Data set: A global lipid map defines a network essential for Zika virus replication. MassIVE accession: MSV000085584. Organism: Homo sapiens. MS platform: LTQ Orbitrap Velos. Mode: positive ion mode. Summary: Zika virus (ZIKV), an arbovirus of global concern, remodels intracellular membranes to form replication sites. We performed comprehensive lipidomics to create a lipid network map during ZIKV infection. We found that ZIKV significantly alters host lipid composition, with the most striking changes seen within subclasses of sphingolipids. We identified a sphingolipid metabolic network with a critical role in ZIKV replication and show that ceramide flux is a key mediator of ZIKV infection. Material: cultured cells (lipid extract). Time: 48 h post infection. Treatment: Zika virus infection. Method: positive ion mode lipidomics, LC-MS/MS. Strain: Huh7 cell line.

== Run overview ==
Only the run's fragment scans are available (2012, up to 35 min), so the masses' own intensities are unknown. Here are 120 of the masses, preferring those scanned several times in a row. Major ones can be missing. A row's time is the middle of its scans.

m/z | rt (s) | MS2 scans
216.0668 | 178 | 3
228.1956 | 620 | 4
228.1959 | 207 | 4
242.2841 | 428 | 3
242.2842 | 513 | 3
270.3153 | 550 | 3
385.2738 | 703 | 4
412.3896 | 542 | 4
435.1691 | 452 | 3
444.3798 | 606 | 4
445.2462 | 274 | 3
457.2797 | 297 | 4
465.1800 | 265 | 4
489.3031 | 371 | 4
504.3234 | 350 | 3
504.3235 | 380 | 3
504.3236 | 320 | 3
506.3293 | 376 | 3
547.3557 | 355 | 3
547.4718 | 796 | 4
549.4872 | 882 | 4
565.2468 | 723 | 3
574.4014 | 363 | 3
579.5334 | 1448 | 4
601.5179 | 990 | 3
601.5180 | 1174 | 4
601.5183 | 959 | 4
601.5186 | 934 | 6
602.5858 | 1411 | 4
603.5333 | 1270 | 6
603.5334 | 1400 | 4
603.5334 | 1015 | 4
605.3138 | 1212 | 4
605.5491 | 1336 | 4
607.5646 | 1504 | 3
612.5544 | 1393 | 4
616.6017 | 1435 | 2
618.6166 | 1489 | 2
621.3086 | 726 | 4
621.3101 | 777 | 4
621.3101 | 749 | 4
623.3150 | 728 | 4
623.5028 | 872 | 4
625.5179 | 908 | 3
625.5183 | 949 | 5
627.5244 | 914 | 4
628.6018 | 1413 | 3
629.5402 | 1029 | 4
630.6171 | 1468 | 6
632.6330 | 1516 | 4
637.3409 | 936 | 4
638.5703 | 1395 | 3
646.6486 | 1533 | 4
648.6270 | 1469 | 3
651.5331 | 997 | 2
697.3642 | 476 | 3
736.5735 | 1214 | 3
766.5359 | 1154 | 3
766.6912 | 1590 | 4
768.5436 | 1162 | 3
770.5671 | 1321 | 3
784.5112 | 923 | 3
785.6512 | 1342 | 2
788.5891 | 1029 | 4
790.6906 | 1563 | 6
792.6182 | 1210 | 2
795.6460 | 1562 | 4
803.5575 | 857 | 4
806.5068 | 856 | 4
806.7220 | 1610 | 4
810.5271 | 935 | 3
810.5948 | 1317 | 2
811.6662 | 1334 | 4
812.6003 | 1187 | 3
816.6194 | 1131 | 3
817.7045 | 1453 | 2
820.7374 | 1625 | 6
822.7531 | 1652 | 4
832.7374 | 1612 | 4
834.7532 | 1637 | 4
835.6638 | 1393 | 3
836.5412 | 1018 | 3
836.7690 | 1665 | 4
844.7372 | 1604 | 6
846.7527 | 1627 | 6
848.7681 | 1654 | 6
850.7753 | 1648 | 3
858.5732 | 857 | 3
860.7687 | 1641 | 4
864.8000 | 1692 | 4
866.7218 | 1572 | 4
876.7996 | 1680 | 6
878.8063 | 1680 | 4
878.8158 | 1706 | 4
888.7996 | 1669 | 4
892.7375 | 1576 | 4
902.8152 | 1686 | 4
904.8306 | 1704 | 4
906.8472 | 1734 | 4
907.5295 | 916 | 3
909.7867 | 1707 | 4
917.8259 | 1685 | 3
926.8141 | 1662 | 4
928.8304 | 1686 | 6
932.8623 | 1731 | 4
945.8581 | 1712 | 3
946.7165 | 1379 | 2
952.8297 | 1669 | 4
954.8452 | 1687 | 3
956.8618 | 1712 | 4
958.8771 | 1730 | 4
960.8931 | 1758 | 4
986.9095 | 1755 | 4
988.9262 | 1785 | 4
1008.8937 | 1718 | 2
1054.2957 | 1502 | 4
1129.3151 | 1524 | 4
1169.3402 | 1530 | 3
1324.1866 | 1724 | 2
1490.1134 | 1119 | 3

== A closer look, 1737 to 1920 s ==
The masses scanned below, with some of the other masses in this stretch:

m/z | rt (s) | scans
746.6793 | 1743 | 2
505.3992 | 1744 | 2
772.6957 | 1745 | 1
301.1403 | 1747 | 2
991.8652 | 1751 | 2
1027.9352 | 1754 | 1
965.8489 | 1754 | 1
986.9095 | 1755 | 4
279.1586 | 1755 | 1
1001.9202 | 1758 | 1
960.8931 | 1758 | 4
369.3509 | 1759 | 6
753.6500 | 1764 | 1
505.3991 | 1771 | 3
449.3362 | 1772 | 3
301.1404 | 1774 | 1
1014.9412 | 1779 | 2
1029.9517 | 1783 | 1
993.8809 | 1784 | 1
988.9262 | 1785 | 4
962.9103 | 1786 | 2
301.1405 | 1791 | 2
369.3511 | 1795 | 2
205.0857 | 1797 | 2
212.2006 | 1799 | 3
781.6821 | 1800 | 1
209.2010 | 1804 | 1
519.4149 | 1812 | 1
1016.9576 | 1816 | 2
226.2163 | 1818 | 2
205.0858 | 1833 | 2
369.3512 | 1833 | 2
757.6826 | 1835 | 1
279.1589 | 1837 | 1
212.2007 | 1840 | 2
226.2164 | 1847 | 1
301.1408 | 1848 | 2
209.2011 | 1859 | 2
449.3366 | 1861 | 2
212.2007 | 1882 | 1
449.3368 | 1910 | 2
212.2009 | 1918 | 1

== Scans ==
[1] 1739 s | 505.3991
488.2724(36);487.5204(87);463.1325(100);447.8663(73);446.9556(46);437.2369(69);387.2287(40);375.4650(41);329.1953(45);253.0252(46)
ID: Tentative composition C30H53N2O4+. This scan alone may not settle the call. Much of the strong signal is not assigned to this ion.

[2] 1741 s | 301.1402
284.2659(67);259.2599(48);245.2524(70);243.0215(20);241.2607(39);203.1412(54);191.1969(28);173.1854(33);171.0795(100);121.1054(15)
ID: Tentative composition C16H22NaO4+. This scan alone may not settle the call.

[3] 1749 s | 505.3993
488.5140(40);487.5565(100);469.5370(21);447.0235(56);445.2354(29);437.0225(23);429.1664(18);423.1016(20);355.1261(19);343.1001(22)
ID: Tentative composition C30H53N2O4+. This scan alone may not settle the call. Much of the strong signal is not assigned to this ion.

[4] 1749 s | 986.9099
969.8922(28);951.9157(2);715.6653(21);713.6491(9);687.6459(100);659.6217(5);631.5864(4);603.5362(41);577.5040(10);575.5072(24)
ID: Peaks explained: 631.5864 C38H79O6+, 603.5362 C39H71O4+. Tentative composition C63H120NO6+.

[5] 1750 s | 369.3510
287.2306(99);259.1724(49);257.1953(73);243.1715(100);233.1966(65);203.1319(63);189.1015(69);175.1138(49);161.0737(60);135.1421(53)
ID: Ion formula C27H45+; adduct and structure open. This scan alone may not settle the call. Much of the strong signal is not assigned to this ion.

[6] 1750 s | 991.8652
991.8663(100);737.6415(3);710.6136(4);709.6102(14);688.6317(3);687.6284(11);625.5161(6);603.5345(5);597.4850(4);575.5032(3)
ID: Tentative composition C63H116NaO6+.

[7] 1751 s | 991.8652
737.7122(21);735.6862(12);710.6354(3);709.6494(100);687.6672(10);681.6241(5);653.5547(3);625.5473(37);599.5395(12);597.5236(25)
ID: Tentative composition C63H116NaO6+.

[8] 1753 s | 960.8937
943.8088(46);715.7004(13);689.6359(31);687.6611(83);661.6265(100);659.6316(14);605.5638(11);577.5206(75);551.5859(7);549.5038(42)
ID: Ion formula C61H118NO6+; adduct and structure open.

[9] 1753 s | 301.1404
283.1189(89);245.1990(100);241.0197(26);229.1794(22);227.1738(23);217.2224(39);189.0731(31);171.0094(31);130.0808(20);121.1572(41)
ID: Ion formula C16H22NaO4+; adduct and structure open. This ion alone may not settle the call.

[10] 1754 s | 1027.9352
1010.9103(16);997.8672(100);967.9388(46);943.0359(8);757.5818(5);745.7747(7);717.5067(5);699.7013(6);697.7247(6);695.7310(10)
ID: Losses from the precursor: NH3 to 1010.9103. Ion formula C65H123N2O6+; adduct and structure open. This ion alone may not settle the call.

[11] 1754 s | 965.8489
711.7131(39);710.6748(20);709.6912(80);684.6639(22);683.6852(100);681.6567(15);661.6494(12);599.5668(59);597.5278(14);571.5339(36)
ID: Tentative composition C63H113O6+. This ion alone may not settle the call.

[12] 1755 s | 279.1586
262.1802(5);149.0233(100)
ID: C16H23O4+; most likely C16H22O4 as [M+H]+. No structure assigned. Class: Benzene and substituted derivatives.
Chance of each structure for C16H22O4 [M+H]+: Dibutyl phthalate, CCCCOC(=O)c1ccccc1C(=O)OCCCC: 27%; Diisobutyl phthalate, CC(C)COC(=O)c1ccccc1C(=O)OCC(C)C: 7%; Octyl hydrogen phthalate, CCCCCCCCOC(=O)c1ccccc1C(=O)O: 7%; not listed: 59%

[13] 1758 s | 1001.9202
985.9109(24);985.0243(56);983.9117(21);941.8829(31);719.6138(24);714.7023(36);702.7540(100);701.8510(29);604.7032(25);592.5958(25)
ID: Losses from the precursor: H2O to 983.9117. Tentative composition C63H121N2O6+. This ion alone may not settle the call.

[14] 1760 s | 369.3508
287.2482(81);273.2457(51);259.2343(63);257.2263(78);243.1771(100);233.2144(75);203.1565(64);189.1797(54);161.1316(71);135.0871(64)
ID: Tentative composition C27H45+. This scan alone may not settle the call. Much of the strong signal is not assigned to this ion.

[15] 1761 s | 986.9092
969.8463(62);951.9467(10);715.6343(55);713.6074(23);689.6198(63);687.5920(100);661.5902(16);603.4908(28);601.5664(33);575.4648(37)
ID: Tentative composition C63H120NO6+. Much of the strong signal is not assigned to this ion.

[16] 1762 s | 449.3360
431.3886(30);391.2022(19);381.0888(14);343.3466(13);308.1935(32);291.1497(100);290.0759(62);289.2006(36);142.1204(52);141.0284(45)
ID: Tentative composition C26H45N2O4+. This scan alone may not settle the call. Much of the strong signal is not assigned to this ion.

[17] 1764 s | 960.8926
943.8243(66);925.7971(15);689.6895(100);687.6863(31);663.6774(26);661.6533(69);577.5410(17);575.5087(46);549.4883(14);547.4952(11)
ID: Ion formula C61H118NO6+; adduct and structure open.

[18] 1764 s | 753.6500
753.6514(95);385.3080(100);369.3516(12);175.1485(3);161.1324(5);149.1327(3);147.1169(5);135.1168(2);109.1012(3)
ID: Tentatively the lipid CE 24:3 (C51H86O2, [M+Na]+).

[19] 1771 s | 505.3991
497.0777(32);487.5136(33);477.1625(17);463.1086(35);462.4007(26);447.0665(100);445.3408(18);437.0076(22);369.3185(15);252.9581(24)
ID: Tentative composition C30H53N2O4+. This scan alone may not settle the call. Much of the strong signal is not assigned to this ion.

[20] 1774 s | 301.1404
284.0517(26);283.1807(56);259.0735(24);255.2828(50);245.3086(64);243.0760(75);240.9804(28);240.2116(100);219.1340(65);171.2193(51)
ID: Tentative composition C16H22NaO4+. This scan alone may not settle the call.

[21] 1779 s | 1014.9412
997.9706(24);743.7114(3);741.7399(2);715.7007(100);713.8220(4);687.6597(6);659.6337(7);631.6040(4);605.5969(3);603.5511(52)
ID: Ion formula C65H124NO6+; adduct and structure open. This scan alone may not settle the call.

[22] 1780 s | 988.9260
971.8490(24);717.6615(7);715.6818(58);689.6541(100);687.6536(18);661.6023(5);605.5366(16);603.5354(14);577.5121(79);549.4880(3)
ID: Fragments: 715.6818 C44H91O6+, 603.5354 C39H71O4+. Ion formula C63H122NO6+; adduct and structure open.

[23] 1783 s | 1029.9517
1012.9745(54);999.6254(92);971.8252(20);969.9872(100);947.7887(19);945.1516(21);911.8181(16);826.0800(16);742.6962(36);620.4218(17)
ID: Ion formula C65H125N2O6+; adduct and structure open. This ion alone may not settle the call.

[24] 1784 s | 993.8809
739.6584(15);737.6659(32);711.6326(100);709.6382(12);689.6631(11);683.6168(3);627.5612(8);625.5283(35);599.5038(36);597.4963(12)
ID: Tentative composition C65H117O6+. This scan alone may not settle the call.

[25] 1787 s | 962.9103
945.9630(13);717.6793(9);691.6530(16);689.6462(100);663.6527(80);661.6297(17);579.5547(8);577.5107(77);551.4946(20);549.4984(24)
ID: Ion formula C61H120NO6+; adduct and structure open. This scan alone may not settle the call.

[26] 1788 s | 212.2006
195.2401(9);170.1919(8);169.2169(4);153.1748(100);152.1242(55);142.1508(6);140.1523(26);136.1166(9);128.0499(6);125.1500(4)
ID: Tentative composition C13H26NO+. This scan alone may not settle the call. Much of the strong signal is not assigned to this ion.

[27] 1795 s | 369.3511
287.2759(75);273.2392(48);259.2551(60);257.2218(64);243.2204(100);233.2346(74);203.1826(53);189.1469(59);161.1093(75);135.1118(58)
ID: Ion formula C27H45+; adduct and structure open. This scan alone may not settle the call. Much of the strong signal is not assigned to this ion.

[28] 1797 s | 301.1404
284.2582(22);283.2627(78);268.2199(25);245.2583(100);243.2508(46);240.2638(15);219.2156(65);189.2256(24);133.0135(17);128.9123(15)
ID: Tentative composition C16H22NaO4+. This scan alone may not settle the call.

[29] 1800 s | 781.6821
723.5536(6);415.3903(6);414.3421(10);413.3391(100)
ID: Likely the lipid CE 26:3 (C53H90O2, [M+Na]+). This ion alone may not settle the call.

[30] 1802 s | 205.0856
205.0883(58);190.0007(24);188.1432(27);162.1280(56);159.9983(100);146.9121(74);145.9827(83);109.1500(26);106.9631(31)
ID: Tentative composition C12H13O3+. This scan alone may not settle the call.

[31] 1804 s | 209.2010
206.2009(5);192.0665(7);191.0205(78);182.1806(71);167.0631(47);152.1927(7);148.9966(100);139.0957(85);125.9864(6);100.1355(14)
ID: Ion formula C13H25N2+; adduct and structure open. This scan alone may not settle the call. Much of the strong signal is not assigned to this ion.

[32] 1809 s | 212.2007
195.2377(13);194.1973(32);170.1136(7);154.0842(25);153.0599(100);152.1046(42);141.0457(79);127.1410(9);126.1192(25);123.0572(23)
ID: Tentative composition C13H26NO+. Much of the strong signal is not assigned to this ion.

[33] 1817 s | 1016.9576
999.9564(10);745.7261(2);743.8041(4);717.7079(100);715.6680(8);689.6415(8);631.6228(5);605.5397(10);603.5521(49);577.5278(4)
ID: Tentative composition C65H126NO6+. This scan alone may not settle the call.

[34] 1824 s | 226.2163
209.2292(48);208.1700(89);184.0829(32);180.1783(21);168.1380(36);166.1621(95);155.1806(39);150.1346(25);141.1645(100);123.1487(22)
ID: Peaks explained: 168.1380 C10H18NO+, 141.1645 C10H21+. Tentative composition C14H28NO+. Much of the strong signal is not assigned to this ion.

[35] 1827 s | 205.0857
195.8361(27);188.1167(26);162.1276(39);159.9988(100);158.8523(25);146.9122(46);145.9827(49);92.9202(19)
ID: Tentative composition C12H13O3+. This scan alone may not settle the call.

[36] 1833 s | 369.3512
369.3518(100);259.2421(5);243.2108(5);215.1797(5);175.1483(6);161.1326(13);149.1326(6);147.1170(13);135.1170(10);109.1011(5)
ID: Ion formula C27H45+; adduct and structure open.

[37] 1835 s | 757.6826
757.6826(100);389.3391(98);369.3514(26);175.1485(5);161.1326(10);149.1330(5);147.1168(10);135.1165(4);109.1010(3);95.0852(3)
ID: Peaks explained: 389.3391 C24H46NaO2+, 369.3514 C27H45+, 161.1326 C12H17+, 147.1168 C11H15+. Tentatively the lipid CE 24:1 (C51H90O2, [M+Na]+).

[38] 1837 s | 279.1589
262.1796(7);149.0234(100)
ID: C16H23O4+; most likely C16H22O4 as [M+H]+. No structure assigned.
Chance of each structure for C16H22O4 [M+H]+: Dibutyl phthalate, CCCCOC(=O)c1ccccc1C(=O)OCCCC: 27%; Diisobutyl phthalate, CC(C)COC(=O)c1ccccc1C(=O)OCC(C)C: 7%; Octyl hydrogen phthalate, CCCCCCCCOC(=O)c1ccccc1C(=O)O: 4%; not listed: 62%

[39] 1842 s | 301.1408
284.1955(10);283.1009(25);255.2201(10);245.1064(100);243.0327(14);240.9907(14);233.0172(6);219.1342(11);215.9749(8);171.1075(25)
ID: Tentative composition C16H22NaO4+. This scan alone may not settle the call.

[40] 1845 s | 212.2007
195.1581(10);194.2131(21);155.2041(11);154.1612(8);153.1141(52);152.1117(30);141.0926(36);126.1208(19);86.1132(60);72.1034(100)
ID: Tentative composition C13H26NO+. This scan alone may not settle the call. Much of the strong signal is not assigned to this ion.

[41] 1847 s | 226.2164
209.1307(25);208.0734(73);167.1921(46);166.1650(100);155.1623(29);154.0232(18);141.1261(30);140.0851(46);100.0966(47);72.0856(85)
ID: Tentative composition C14H28NO+. This scan alone may not settle the call. Much of the strong signal is not assigned to this ion.

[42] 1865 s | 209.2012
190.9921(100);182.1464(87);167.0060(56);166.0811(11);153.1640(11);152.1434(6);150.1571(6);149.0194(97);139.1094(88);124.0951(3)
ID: Low-mass fragments fit 153.1640 C11H21+, 152.1434 C10H18N+. Formula: undetermined. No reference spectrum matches.

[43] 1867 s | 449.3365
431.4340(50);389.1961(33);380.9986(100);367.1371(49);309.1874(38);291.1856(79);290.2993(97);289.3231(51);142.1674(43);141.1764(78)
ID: Tentative composition C26H45N2O4+. This scan alone may not settle the call. Much of the strong signal is not assigned to this ion.

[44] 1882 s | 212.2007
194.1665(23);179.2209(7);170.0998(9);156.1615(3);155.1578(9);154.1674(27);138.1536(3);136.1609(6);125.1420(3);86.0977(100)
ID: Tentative composition C13H26NO+.

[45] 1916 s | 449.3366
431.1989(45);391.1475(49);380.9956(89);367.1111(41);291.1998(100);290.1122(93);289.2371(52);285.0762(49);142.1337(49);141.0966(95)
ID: Tentative composition C26H45N2O4+. This scan alone may not settle the call. Much of the strong signal is not assigned to this ion.

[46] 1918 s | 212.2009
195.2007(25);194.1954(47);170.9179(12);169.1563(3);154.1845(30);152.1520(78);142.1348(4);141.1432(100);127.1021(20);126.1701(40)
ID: Tentative composition C13H26NO+. This scan alone may not settle the call. Much of the strong signal is not assigned to this ion.

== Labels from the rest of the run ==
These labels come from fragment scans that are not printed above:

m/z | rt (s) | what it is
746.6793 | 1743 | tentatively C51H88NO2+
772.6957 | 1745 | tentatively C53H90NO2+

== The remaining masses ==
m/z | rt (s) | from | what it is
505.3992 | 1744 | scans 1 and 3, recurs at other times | tentatively C30H53N2O4+ (the spectrum may be mixed) (perhaps background, or a peak's tail)
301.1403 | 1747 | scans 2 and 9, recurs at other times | tentatively C16H22NaO4+ (perhaps background, or a peak's tail)
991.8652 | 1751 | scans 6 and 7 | tentatively C63H116NaO6+
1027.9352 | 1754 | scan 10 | probably C65H123N2O6+
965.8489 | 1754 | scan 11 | tentatively C63H113O6+
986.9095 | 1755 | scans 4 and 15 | tentatively C63H120NO6+
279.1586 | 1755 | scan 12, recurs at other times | probably C16H22O4 [M+H]+ (perhaps background, or a peak's tail)
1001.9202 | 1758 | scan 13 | tentatively C63H121N2O6+
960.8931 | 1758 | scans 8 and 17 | probably C61H118NO6+
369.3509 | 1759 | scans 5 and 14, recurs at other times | probably C27H45+ (the spectrum may be mixed) (perhaps background, or a peak's tail)
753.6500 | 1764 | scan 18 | tentatively CE 24:3, C51H86O2 [M+Na]+
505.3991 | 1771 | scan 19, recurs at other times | tentatively C30H53N2O4+ (the spectrum may be mixed) (perhaps background, or a peak's tail)
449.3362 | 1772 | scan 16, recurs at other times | tentatively C26H45N2O4+ (the spectrum may be mixed) (perhaps background, or a peak's tail)
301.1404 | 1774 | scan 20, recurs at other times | tentatively C16H22NaO4+ (perhaps background, or a peak's tail)
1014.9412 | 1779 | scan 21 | probably C65H124NO6+
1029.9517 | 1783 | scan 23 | probably C65H125N2O6+
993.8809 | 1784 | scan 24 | tentatively C65H117O6+
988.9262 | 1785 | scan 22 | probably C63H122NO6+
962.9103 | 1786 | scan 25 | probably C61H120NO6+
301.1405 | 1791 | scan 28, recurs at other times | tentatively C16H22NaO4+ (perhaps background, or a peak's tail)
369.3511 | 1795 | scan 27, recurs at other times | probably C27H45+ (the spectrum may be mixed) (perhaps background, or a peak's tail)
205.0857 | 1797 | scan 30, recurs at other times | tentatively C12H13O3+ (perhaps background, or a peak's tail)
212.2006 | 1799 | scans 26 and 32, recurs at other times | tentatively C13H26NO+ (the spectrum may be mixed) (perhaps background, or a peak's tail)
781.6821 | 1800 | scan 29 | likely CE 26:3, C53H90O2 [M+Na]+
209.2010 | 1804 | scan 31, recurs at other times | probably C13H25N2+ (the spectrum may be mixed) (perhaps background, or a peak's tail)
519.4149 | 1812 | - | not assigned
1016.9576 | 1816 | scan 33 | tentatively C65H126NO6+
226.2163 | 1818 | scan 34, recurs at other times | tentatively C14H28NO+ (the spectrum may be mixed) (perhaps background, or a peak's tail)
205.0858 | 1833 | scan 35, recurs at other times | tentatively C12H13O3+ (perhaps background, or a peak's tail)
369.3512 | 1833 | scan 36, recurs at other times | C27H45+ (perhaps background, or a peak's tail)
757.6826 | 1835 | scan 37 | tentatively CE 24:1, C51H90O2 [M+Na]+
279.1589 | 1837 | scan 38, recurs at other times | probably C16H22O4 [M+H]+ (perhaps background, or a peak's tail)
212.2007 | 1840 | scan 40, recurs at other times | tentatively C13H26NO+ (the spectrum may be mixed) (perhaps background, or a peak's tail)
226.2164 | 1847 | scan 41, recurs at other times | tentatively C14H28NO+ (the spectrum may be mixed) (perhaps background, or a peak's tail)
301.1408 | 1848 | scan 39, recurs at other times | tentatively C16H22NaO4+ (perhaps background, or a peak's tail)
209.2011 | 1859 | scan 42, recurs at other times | not assigned (perhaps background, or a peak's tail)
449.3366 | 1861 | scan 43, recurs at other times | tentatively C26H45N2O4+ (the spectrum may be mixed) (perhaps background, or a peak's tail)
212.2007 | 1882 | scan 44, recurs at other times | tentatively C13H26NO+ (perhaps background, or a peak's tail)
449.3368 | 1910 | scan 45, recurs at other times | tentatively C26H45N2O4+ (the spectrum may be mixed) (perhaps background, or a peak's tail)
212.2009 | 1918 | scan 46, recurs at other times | tentatively C13H26NO+ (the spectrum may be mixed) (perhaps background, or a peak's tail)